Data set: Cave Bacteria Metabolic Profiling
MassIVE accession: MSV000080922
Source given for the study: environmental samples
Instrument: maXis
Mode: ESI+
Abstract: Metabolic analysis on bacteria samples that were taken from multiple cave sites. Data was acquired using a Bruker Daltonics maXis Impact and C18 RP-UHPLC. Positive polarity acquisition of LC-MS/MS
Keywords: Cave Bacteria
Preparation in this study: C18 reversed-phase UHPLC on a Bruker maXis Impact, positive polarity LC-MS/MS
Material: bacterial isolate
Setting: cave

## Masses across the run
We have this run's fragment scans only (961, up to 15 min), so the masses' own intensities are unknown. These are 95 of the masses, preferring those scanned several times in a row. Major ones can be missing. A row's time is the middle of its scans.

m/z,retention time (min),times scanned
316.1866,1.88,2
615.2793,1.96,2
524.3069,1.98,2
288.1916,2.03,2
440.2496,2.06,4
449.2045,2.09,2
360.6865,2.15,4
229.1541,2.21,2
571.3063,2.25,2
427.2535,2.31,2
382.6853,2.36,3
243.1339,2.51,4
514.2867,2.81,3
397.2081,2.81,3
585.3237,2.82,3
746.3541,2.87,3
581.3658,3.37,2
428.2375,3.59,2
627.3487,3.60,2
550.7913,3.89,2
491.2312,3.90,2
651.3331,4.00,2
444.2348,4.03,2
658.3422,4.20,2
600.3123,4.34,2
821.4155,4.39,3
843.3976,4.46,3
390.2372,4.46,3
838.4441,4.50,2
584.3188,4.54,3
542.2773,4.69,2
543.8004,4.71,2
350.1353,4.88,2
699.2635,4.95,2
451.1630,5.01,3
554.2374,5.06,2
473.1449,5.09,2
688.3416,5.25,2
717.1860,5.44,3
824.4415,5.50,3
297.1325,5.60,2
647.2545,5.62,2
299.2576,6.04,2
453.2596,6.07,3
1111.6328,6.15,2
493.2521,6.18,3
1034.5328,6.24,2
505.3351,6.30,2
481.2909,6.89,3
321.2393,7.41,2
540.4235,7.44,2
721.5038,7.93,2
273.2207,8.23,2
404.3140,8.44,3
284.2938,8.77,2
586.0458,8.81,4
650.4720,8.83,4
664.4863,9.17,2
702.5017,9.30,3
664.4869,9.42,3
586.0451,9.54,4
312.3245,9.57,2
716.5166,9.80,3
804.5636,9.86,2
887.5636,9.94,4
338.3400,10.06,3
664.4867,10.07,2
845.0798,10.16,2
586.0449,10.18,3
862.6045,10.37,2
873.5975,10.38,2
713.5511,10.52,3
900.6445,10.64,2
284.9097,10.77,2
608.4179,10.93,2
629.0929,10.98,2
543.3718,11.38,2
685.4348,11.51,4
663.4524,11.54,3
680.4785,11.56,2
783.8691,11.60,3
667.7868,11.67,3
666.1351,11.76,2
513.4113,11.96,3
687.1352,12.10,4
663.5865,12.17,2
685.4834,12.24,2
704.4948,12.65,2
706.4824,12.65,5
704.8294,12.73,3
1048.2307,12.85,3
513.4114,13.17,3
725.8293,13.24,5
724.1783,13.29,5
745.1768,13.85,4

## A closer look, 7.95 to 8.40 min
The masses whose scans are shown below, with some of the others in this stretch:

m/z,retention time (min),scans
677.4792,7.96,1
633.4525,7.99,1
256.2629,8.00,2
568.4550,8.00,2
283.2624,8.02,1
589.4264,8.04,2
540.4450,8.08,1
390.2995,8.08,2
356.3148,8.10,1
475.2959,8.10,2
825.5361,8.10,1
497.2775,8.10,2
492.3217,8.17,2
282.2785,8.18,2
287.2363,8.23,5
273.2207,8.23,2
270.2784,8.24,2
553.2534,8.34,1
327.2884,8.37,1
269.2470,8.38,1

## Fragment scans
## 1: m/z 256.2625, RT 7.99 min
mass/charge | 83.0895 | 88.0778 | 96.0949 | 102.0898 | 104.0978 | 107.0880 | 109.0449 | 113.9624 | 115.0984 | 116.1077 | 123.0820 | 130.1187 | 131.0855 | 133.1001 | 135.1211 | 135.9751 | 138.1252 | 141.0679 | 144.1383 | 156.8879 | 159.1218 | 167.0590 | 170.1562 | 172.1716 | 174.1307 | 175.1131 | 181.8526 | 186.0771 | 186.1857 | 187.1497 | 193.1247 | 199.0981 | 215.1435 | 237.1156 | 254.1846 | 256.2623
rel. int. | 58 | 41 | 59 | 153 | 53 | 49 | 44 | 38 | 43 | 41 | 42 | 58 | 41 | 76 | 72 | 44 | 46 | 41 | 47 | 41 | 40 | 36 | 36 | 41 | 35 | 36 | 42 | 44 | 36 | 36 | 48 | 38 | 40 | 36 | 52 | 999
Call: Best ion formula, uncertain: C16H34NO+. A better scan would help confirm this.

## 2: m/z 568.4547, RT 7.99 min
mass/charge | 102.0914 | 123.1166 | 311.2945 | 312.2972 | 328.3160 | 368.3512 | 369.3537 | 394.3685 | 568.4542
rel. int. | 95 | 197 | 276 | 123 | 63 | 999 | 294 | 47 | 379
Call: Likely formula C33H61NO6 ([M+H]+, ion C33H62NO6+). (p = 0.83).
Peak formulas, by exact mass: 102.0914 C5H12NO+ | 123.1166 C9H15+ | 311.2945 C20H39O2+ | 368.3512 C23H46NO2+ | 394.3685 C25H48NO2+ | 568.4542 C33H62NO6+ precursor
Candidates for C33H61NO6 [M+H]+, with the chance of each: 0.21 CCCCCCCCCCCCCCCCCC(=O)OCCN1C(C)(C)CC(OC(=O)CCC(=O)O)CC1(C)C (in silico) | 0.79 not listed

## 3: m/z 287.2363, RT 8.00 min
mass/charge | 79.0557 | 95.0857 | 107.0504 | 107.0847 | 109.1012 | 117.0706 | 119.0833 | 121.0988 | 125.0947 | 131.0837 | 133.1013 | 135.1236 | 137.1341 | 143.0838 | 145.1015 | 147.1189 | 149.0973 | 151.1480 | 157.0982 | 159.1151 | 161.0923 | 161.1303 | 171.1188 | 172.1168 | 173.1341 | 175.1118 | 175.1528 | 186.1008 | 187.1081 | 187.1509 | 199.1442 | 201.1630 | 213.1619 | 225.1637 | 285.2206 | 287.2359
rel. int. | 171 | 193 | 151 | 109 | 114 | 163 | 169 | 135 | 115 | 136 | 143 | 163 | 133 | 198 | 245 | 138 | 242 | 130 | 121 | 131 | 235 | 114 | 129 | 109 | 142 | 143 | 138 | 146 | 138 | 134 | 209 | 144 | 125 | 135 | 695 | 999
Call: The ion is C20H31O+. (p = 0.99).
Peak formulas, by exact mass: 79.0557 C6H7+ | 95.0857 C7H11+ | 107.0504 C7H7O+ | 107.0847 C8H11+ | 109.1012 C8H13+ | 117.0706 C9H9+ | 125.0947 C8H13O+ | 131.0837 C10H11+ | 133.1013 C10H13+ | 137.1341 C10H17+ | 143.0838 C11H11+ | 145.1015 C11H13+ | 149.0973 C10H13O+ | 151.1480 C11H19+ | 159.1151 C12H15+ | 171.1188 C13H15+ | 173.1341 C13H17+ | 175.1118 C12H15O+ | 201.1630 C15H21+ (C5H10O lost) | 213.1619 C16H21+ (C4H10O lost) | 225.1637 C17H21+ | 287.2359 C20H31O+ precursor
Candidates for C20H30O [M+H]+, with the chance of each: 0.08 CC=C(C)C=CC=C(C)C=CC1=C(C)CCCC1(C)CO | 0.06 Kaurenal, C=C1CC23CCC4C(C)(C=O)CCCC4(C)C2CCC1C3 | 0.86 not listed

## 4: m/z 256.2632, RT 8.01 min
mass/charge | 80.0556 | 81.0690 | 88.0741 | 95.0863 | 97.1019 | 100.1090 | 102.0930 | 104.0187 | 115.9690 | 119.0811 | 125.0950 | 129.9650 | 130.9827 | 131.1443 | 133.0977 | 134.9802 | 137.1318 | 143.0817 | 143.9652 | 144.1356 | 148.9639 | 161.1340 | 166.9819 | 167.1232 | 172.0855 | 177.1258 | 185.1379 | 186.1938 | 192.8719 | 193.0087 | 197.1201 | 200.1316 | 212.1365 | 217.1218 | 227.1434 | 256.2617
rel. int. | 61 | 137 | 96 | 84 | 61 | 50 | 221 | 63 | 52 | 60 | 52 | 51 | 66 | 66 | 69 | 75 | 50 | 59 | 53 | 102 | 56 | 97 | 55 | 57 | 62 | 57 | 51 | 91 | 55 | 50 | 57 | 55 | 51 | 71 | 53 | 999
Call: Best ion formula, uncertain: C16H34NO+.

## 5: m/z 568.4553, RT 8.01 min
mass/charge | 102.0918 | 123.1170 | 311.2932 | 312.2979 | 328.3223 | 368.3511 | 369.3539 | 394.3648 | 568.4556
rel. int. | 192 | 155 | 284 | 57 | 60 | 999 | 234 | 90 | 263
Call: Likely formula C33H61NO6 ([M+H]+, ion C33H62NO6+). (p = 0.83).
Peak formulas, by exact mass: 102.0918 C5H12NO+ | 123.1170 C9H15+ | 311.2932 C20H39O2+ | 328.3223 C20H42NO2+ | 368.3511 C23H46NO2+ | 394.3648 C25H48NO2+ | 568.4556 C33H62NO6+ precursor
Candidates for C33H61NO6 [M+H]+, with the chance of each: 0.21 CCCCCCCCCCCCCCCCCC(=O)OCCN1C(C)(C)CC(OC(=O)CCC(=O)O)CC1(C)C (in silico) | 0.79 not listed

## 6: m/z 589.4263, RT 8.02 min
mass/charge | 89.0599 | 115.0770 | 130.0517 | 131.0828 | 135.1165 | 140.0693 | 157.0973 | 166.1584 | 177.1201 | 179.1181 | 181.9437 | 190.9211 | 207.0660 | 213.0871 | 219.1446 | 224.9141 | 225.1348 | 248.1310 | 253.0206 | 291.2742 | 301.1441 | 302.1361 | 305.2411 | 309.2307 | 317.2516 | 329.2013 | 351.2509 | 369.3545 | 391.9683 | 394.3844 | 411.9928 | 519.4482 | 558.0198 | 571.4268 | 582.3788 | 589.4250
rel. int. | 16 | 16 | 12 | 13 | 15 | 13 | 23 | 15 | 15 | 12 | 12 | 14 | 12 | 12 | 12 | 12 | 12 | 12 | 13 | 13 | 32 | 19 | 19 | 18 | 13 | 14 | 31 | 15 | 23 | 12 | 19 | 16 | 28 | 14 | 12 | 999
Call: Best ion formula, uncertain: C30H62NaO9+. Another ion of the same compound would help confirm this.

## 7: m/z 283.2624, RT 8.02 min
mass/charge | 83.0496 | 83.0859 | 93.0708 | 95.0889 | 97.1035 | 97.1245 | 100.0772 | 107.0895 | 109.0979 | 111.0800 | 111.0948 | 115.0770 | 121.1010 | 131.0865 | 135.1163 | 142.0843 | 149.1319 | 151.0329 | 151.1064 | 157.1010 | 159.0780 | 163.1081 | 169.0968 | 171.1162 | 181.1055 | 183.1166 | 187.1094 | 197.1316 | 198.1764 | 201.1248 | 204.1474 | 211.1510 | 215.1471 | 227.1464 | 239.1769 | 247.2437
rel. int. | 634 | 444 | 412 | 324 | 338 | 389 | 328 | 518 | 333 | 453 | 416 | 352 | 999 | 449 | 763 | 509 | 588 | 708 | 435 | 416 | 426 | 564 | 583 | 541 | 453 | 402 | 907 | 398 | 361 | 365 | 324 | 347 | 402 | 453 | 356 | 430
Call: Best ion formula, uncertain: C18H35O2+. Much of the strong signal is not assigned to this ion.

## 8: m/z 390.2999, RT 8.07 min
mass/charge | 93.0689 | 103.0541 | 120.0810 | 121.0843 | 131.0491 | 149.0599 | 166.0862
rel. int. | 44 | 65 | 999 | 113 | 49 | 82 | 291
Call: [M+H]+ of C24H39NO3. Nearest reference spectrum Phe-C15:0, CCCCCCCCCCCCCCC(=O)NC(Cc1ccccc1)C(=O)O; the fit is partial, so an isomer is as likely. The spectrum does not place double bonds or branches.
Peak formulas, by exact mass: 103.0541 C8H7+ | 120.0810 C8H10N+ | 131.0491 C9H7O+ | 149.0599 C9H9O2+ | 166.0862 C9H12NO2+

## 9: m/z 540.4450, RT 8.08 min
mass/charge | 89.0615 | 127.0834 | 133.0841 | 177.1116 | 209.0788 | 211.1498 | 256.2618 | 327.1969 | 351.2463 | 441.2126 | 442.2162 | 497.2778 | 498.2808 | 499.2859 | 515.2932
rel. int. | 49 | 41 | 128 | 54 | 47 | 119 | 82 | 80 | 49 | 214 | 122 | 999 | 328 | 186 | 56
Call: Best ion formula, uncertain: C28H62NO8+. A better scan would help confirm this. Much of the strong signal is not assigned to this ion.

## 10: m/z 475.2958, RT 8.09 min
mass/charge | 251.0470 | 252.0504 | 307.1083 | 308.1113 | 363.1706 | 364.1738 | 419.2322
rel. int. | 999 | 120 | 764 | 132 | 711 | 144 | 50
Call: [M+H]+ of C28H43O4P; best candidate, uncertain: bis(2,4-ditert-butylphenyl) hydrogen phosphate, CC(C)(C)c1ccc(OP(=O)(O)Oc2ccc(C(C)(C)C)cc2C(C)(C)C)c(C(C)(C)C)c1. (p = 0.57). Class: Organic phosphoric acids and derivatives.
Peak formulas, by exact mass: 307.1083 C16H20O4P+ | 363.1706 C20H28O4P+ | 419.2322 C24H36O4P+ (C4H8 lost)
Candidates for C28H43O4P [M+H]+, with the chance of each: 0.57 bis(2,4-ditert-butylphenyl) hydrogen phosphate, CC(C)(C)c1ccc(OP(=O)(O)Oc2ccc(C(C)(C)C)cc2C(C)(C)C)c(C(C)(C)C)c1 | 0.43 not listed

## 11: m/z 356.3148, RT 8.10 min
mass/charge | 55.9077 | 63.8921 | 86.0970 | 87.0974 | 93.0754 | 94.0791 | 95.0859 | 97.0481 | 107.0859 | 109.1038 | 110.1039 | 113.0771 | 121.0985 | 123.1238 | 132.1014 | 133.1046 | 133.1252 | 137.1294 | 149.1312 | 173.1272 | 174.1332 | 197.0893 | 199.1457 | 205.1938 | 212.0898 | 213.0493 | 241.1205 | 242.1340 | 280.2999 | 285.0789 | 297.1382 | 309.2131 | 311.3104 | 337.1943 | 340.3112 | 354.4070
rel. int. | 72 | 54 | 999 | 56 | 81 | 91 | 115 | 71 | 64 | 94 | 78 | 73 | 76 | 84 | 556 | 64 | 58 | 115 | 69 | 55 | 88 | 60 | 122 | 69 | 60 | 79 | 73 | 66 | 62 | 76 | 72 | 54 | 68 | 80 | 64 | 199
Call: Likely formula C21H41NO3 ([M+H]+, ion C21H42NO3+). (p = 0.83). Class: Carboxylic acids and derivatives.
Peak formulas, by exact mass: 86.0970 C5H12N+ | 95.0859 C7H11+ | 107.0859 C8H11+ | 132.1014 C6H14NO2+ | 149.1312 C11H17+ | 280.2999 C19H38N+ (C2H4O3 lost)
Candidates for C21H41NO3 [M+H]+, with the chance of each: 0.19 3-methyl-2-(pentadecanoylamino)pentanoic acid, CCCCCCCCCCCCCCC(=O)NC(C(=O)O)C(C)CC | 0.05 4-methyl-2-(pentadecanoylamino)pentanoic acid, CCCCCCCCCCCCCCC(=O)NC(CC(C)C)C(=O)O (in silico) | 0.76 not listed

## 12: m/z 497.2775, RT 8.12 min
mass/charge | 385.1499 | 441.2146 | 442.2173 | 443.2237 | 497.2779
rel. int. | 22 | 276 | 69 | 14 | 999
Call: Elutes with scan 10, and the two masses fit one molecule, C28H43O4P, as [M+H]+ there and [M+Na]+ here. [M+Na]+ of C28H43O4P; best candidate, uncertain: bis(2,4-ditert-butylphenyl) hydrogen phosphate, CC(C)(C)c1ccc(OP(=O)(O)Oc2ccc(C(C)(C)C)cc2C(C)(C)C)c(C(C)(C)C)c1. (p = 0.54). Class: Organic phosphoric acids and derivatives. Another ion of the same compound would help confirm this.
Peak formulas, by exact mass: 385.1499 C20H27NaO4P+ | 441.2146 C24H35NaO4P+ (C4H8 lost) | 497.2779 C28H43NaO4P+ precursor

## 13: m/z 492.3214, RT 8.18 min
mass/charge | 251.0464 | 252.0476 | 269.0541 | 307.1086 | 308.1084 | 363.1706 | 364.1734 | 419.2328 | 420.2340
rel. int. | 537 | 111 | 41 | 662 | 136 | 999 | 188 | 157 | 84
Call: Appears at about the same time as scan 10, and together they fit one molecule, C28H43O4P, as [M+H]+ there and [M+NH4]+ here. [M+NH4]+ of C28H43O4P; best candidate, uncertain: bis(2,4-ditert-butylphenyl) hydrogen phosphate, CC(C)(C)c1ccc(OP(=O)(O)Oc2ccc(C(C)(C)C)cc2C(C)(C)C)c(C(C)(C)C)c1. (p = 0.61). Class: Organic phosphoric acids and derivatives.
Peak formulas, by exact mass: 307.1086 C16H20O4P+ | 363.1706 C20H28O4P+ | 419.2328 C24H36O4P+ (C4H11N lost) | 420.2340 C23H35NO4P+ (C5H12 lost)
Candidates for C28H43O4P [M+NH4]+, with the chance of each: 0.61 bis(2,4-ditert-butylphenyl) hydrogen phosphate, CC(C)(C)c1ccc(OP(=O)(O)Oc2ccc(C(C)(C)C)cc2C(C)(C)C)c(C(C)(C)C)c1 | 0.04 bis(2,6-ditert-butylphenyl) hydrogen phosphate, CC(C)(C)c1cccc(C(C)(C)C)c1OP(=O)(O)Oc1c(C(C)(C)C)cccc1C(C)(C)C | 0.03 bis(3,5-ditert-butylphenyl) hydrogen phosphate, CC(C)(C)c1cc(OP(=O)(O)Oc2cc(C(C)(C)C)cc(C(C)(C)C)c2)cc(C(C)(C)C)c1 | 0.32 not listed

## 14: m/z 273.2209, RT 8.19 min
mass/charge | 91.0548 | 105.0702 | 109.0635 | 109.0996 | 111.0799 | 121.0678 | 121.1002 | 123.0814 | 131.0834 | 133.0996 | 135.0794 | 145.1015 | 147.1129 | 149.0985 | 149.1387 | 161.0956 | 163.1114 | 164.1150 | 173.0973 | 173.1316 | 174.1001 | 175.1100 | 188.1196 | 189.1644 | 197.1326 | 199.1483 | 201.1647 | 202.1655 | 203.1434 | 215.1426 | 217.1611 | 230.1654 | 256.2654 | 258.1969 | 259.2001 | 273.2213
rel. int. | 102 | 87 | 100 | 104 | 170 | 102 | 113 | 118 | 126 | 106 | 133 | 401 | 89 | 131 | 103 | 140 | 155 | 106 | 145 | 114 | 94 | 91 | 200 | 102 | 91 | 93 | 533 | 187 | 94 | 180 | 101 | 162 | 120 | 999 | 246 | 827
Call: The ion is C19H29O+. (p = 0.94).
Peak formulas, by exact mass: 91.0548 C7H7+ | 105.0702 C8H9+ | 109.0635 C7H9O+ | 109.0996 C8H13+ | 111.0799 C7H11O+ | 121.1002 C9H13+ | 123.0814 C8H11O+ | 133.0996 C10H13+ | 135.0794 C9H11O+ | 145.1015 C11H13+ | 161.0956 C11H13O+ | 163.1114 C11H15O+ | 173.0973 C12H13O+ | 173.1316 C13H17+ | 175.1100 C12H15O+ (C7H14 lost) | 189.1644 C14H21+ (C5H8O lost) | 199.1483 C15H19+ (C4H10O lost) | 201.1647 C15H21+ (C4H8O lost) | 203.1434 C14H19O+ (C5H10 lost) | 215.1426 C15H19O+ (C4H10 lost) | 217.1611 C15H21O+ (C4H8 lost) | 273.2213 C19H29O+ precursor

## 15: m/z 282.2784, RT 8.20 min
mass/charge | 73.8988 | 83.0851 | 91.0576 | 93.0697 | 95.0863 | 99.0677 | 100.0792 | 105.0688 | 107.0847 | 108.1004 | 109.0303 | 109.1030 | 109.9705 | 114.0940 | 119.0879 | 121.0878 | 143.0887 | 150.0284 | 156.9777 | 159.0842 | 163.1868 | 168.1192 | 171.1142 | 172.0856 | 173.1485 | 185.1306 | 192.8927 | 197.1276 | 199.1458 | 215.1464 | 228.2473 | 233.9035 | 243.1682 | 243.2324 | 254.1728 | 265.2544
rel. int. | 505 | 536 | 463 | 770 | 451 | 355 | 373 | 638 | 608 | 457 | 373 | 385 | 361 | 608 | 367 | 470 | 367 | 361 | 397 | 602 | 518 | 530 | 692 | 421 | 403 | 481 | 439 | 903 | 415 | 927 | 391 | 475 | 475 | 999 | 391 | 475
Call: Best ion formula, uncertain: C18H36NO+. A better scan would help confirm this. Much of the strong signal is not assigned to this ion.

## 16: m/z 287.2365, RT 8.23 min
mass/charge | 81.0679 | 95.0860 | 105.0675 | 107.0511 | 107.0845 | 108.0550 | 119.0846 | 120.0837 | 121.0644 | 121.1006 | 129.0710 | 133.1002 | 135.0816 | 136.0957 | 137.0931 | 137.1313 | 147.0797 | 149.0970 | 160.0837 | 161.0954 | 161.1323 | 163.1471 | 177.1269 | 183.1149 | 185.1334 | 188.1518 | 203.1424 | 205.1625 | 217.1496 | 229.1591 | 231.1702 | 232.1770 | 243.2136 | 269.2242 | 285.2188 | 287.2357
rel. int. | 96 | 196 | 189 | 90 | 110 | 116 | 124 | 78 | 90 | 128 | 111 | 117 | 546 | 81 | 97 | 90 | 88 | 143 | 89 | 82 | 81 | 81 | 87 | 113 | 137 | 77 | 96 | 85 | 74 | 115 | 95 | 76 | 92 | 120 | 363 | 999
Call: The ion is C20H31O+. (p = 0.98).
Peak formulas, by exact mass: 95.0860 C7H11+ | 107.0511 C7H7O+ | 107.0845 C8H11+ | 119.0846 C9H11+ | 121.0644 C8H9O+ | 121.1006 C9H13+ | 129.0710 C10H9+ | 133.1002 C10H13+ | 135.0816 C9H11O+ | 137.1313 C10H17+ | 147.0797 C10H11O+ | 149.0970 C10H13O+ | 161.0954 C11H13O+ | 161.1323 C12H17+ | 163.1471 C12H19+ | 177.1269 C12H17O+ | 185.1334 C14H17+ | 203.1424 C14H19O+ (C6H12 lost) | 229.1591 C16H21O+ (C4H10 lost) | 243.2136 C18H27+ (C2H4O lost) | 269.2242 C20H29+ (H2O lost) | 287.2357 C20H31O+ precursor

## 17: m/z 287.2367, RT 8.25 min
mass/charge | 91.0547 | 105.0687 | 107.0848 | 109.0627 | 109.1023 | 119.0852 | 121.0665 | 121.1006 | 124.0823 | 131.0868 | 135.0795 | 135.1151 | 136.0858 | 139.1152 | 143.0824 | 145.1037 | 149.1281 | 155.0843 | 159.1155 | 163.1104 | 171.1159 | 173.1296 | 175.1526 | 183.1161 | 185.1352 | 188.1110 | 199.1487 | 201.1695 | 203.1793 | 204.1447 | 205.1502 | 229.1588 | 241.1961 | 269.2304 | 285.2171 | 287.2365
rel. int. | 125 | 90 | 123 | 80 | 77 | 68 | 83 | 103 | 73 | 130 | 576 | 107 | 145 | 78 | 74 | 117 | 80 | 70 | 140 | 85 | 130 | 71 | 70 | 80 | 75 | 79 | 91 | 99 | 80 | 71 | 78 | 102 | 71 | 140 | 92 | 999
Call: The ion is C20H31O+. (p = 1.00).
Peak formulas, by exact mass: 91.0547 C7H7+ | 105.0687 C8H9+ | 107.0848 C8H11+ | 109.1023 C8H13+ | 119.0852 C9H11+ | 121.0665 C8H9O+ | 121.1006 C9H13+ | 131.0868 C10H11+ | 135.0795 C9H11O+ | 135.1151 C10H15+ | 155.0843 C12H11+ | 159.1155 C12H15+ | 163.1104 C11H15O+ | 171.1159 C13H15+ | 199.1487 C15H19+ (C5H12O lost) | 203.1793 C15H23+ (C5H8O lost) | 229.1588 C16H21O+ (C4H10 lost) | 241.1961 C18H25+ (C2H6O lost) | 287.2365 C20H31O+ precursor

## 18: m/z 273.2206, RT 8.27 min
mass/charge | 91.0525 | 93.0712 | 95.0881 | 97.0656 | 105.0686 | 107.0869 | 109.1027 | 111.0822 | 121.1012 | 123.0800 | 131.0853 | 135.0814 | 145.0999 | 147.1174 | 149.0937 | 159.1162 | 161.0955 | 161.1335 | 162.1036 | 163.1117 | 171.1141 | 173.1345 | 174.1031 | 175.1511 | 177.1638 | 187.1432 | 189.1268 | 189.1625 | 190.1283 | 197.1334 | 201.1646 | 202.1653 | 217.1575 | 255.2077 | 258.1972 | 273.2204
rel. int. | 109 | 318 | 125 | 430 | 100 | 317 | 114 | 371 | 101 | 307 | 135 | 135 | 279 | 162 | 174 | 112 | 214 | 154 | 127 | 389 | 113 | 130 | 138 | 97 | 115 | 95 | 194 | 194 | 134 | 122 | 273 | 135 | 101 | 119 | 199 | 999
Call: The ion is C19H29O+. A better scan would help confirm this. (p = 0.96).
Peak formulas, by exact mass: 91.0525 C7H7+ | 93.0712 C7H9+ | 97.0656 C6H9O+ | 105.0686 C8H9+ | 107.0869 C8H11+ | 109.1027 C8H13+ | 111.0822 C7H11O+ | 121.1012 C9H13+ | 123.0800 C8H11O+ | 131.0853 C10H11+ | 135.0814 C9H11O+ | 145.0999 C11H13+ | 147.1174 C11H15+ | 159.1162 C12H15+ | 161.0955 C11H13O+ | 161.1335 C12H17+ | 163.1117 C11H15O+ | 173.1345 C13H17+ | 177.1638 C13H21+ (C6H8O lost) | 189.1268 C13H17O+ (C6H12 lost) | 189.1625 C14H21+ (C5H8O lost) | 201.1646 C15H21+ (C4H8O lost) | 217.1575 C15H21O+ (C4H8 lost) | 273.2204 C19H29O+ precursor

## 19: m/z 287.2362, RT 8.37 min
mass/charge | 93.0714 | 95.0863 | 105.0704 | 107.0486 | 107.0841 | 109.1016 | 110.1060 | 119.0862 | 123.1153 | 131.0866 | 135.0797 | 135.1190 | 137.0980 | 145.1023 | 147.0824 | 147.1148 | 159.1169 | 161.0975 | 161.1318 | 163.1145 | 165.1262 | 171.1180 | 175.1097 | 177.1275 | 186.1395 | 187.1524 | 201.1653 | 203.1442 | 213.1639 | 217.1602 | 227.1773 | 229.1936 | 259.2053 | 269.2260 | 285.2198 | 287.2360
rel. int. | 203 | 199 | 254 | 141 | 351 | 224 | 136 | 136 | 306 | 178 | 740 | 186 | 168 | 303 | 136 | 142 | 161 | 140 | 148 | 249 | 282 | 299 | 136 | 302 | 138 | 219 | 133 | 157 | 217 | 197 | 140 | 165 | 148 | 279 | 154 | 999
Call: Likely formula C20H30O ([M+H]+, ion C20H31O+). (p = 0.84).
Peak formulas, by exact mass: 93.0714 C7H9+ | 95.0863 C7H11+ | 105.0704 C8H9+ | 107.0486 C7H7O+ | 107.0841 C8H11+ | 109.1016 C8H13+ | 119.0862 C9H11+ | 123.1153 C9H15+ | 131.0866 C10H11+ | 135.0797 C9H11O+ | 137.0980 C9H13O+ | 145.1023 C11H13+ | 147.0824 C10H11O+ | 159.1169 C12H15+ | 161.0975 C11H13O+ | 161.1318 C12H17+ | 165.1262 C11H17O+ | 171.1180 C13H15+ | 177.1275 C12H17O+ | 201.1653 C15H21+ (C5H10O lost) | 203.1442 C14H19O+ (C6H12 lost) | 213.1639 C16H21+ (C4H10O lost) | 217.1602 C15H21O+ (C5H10 lost) | 227.1773 C17H23+ (C3H8O lost) | 229.1936 C17H25+ (C3H6O lost) | 259.2053 C18H27O+ (C2H4 lost) | 269.2260 C20H29+ (H2O lost) | 287.2360 C20H31O+ precursor
Candidates for C20H30O [M+H]+, with the chance of each: 0.07 11-oxomiltiradiene, CC(C)C1=CC(=O)C2=C(CCC3C(C)(C)CCCC23C)C1 | 0.04 CC12CCC3(C1)C(=CC2=O)CCC1C(C)(C)CCCC13C | 0.89 not listed

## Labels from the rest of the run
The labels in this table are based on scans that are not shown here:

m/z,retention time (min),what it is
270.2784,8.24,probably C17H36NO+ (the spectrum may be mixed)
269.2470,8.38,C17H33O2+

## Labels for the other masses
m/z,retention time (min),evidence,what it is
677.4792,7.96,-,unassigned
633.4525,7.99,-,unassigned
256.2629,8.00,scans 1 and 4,tentatively C16H34NO+
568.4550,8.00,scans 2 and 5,probably C33H61NO6 [M+H]+
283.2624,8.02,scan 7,tentatively C18H35O2+ (the spectrum may be mixed)
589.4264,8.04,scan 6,tentatively C30H62NaO9+
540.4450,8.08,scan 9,tentatively C28H62NO8+ (the spectrum may be mixed)
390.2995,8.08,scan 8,"tentatively Phe-C15:0 or an isomer, C24H39NO3 [M+H]+"
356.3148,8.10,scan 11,probably C21H41NO3 [M+H]+
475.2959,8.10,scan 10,"tentatively bis(2,4-ditert-butylphenyl) hydrogen phosphate, C28H43O4P [M+H]+, usually a lab contaminant"
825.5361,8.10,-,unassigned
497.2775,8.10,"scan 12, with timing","probably [M+Na]+ of the molecule that gives 475.2959 (C28H43O4P), usually a lab contaminant"
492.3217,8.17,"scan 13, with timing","probably [M+NH4]+ of the molecule that gives 475.2959 (C28H43O4P), usually a lab contaminant"
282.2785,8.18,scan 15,tentatively C18H36NO+ (the spectrum may be mixed)
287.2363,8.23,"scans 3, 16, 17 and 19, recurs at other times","probably C20H30O [M+H]+ (perhaps background, or a peak's tail)"
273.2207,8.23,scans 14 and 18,C19H29O+
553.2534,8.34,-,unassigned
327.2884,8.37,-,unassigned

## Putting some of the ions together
- At 8.10 min, 3 masses probably come from one molecule, tentatively bis(2,4-ditert-butylphenyl) hydrogen phosphate (C28H43O4P), usually a lab contaminant: 475.2959 [M+H]+, 497.2775 [M+Na]+ and 492.3217 [M+NH4]+.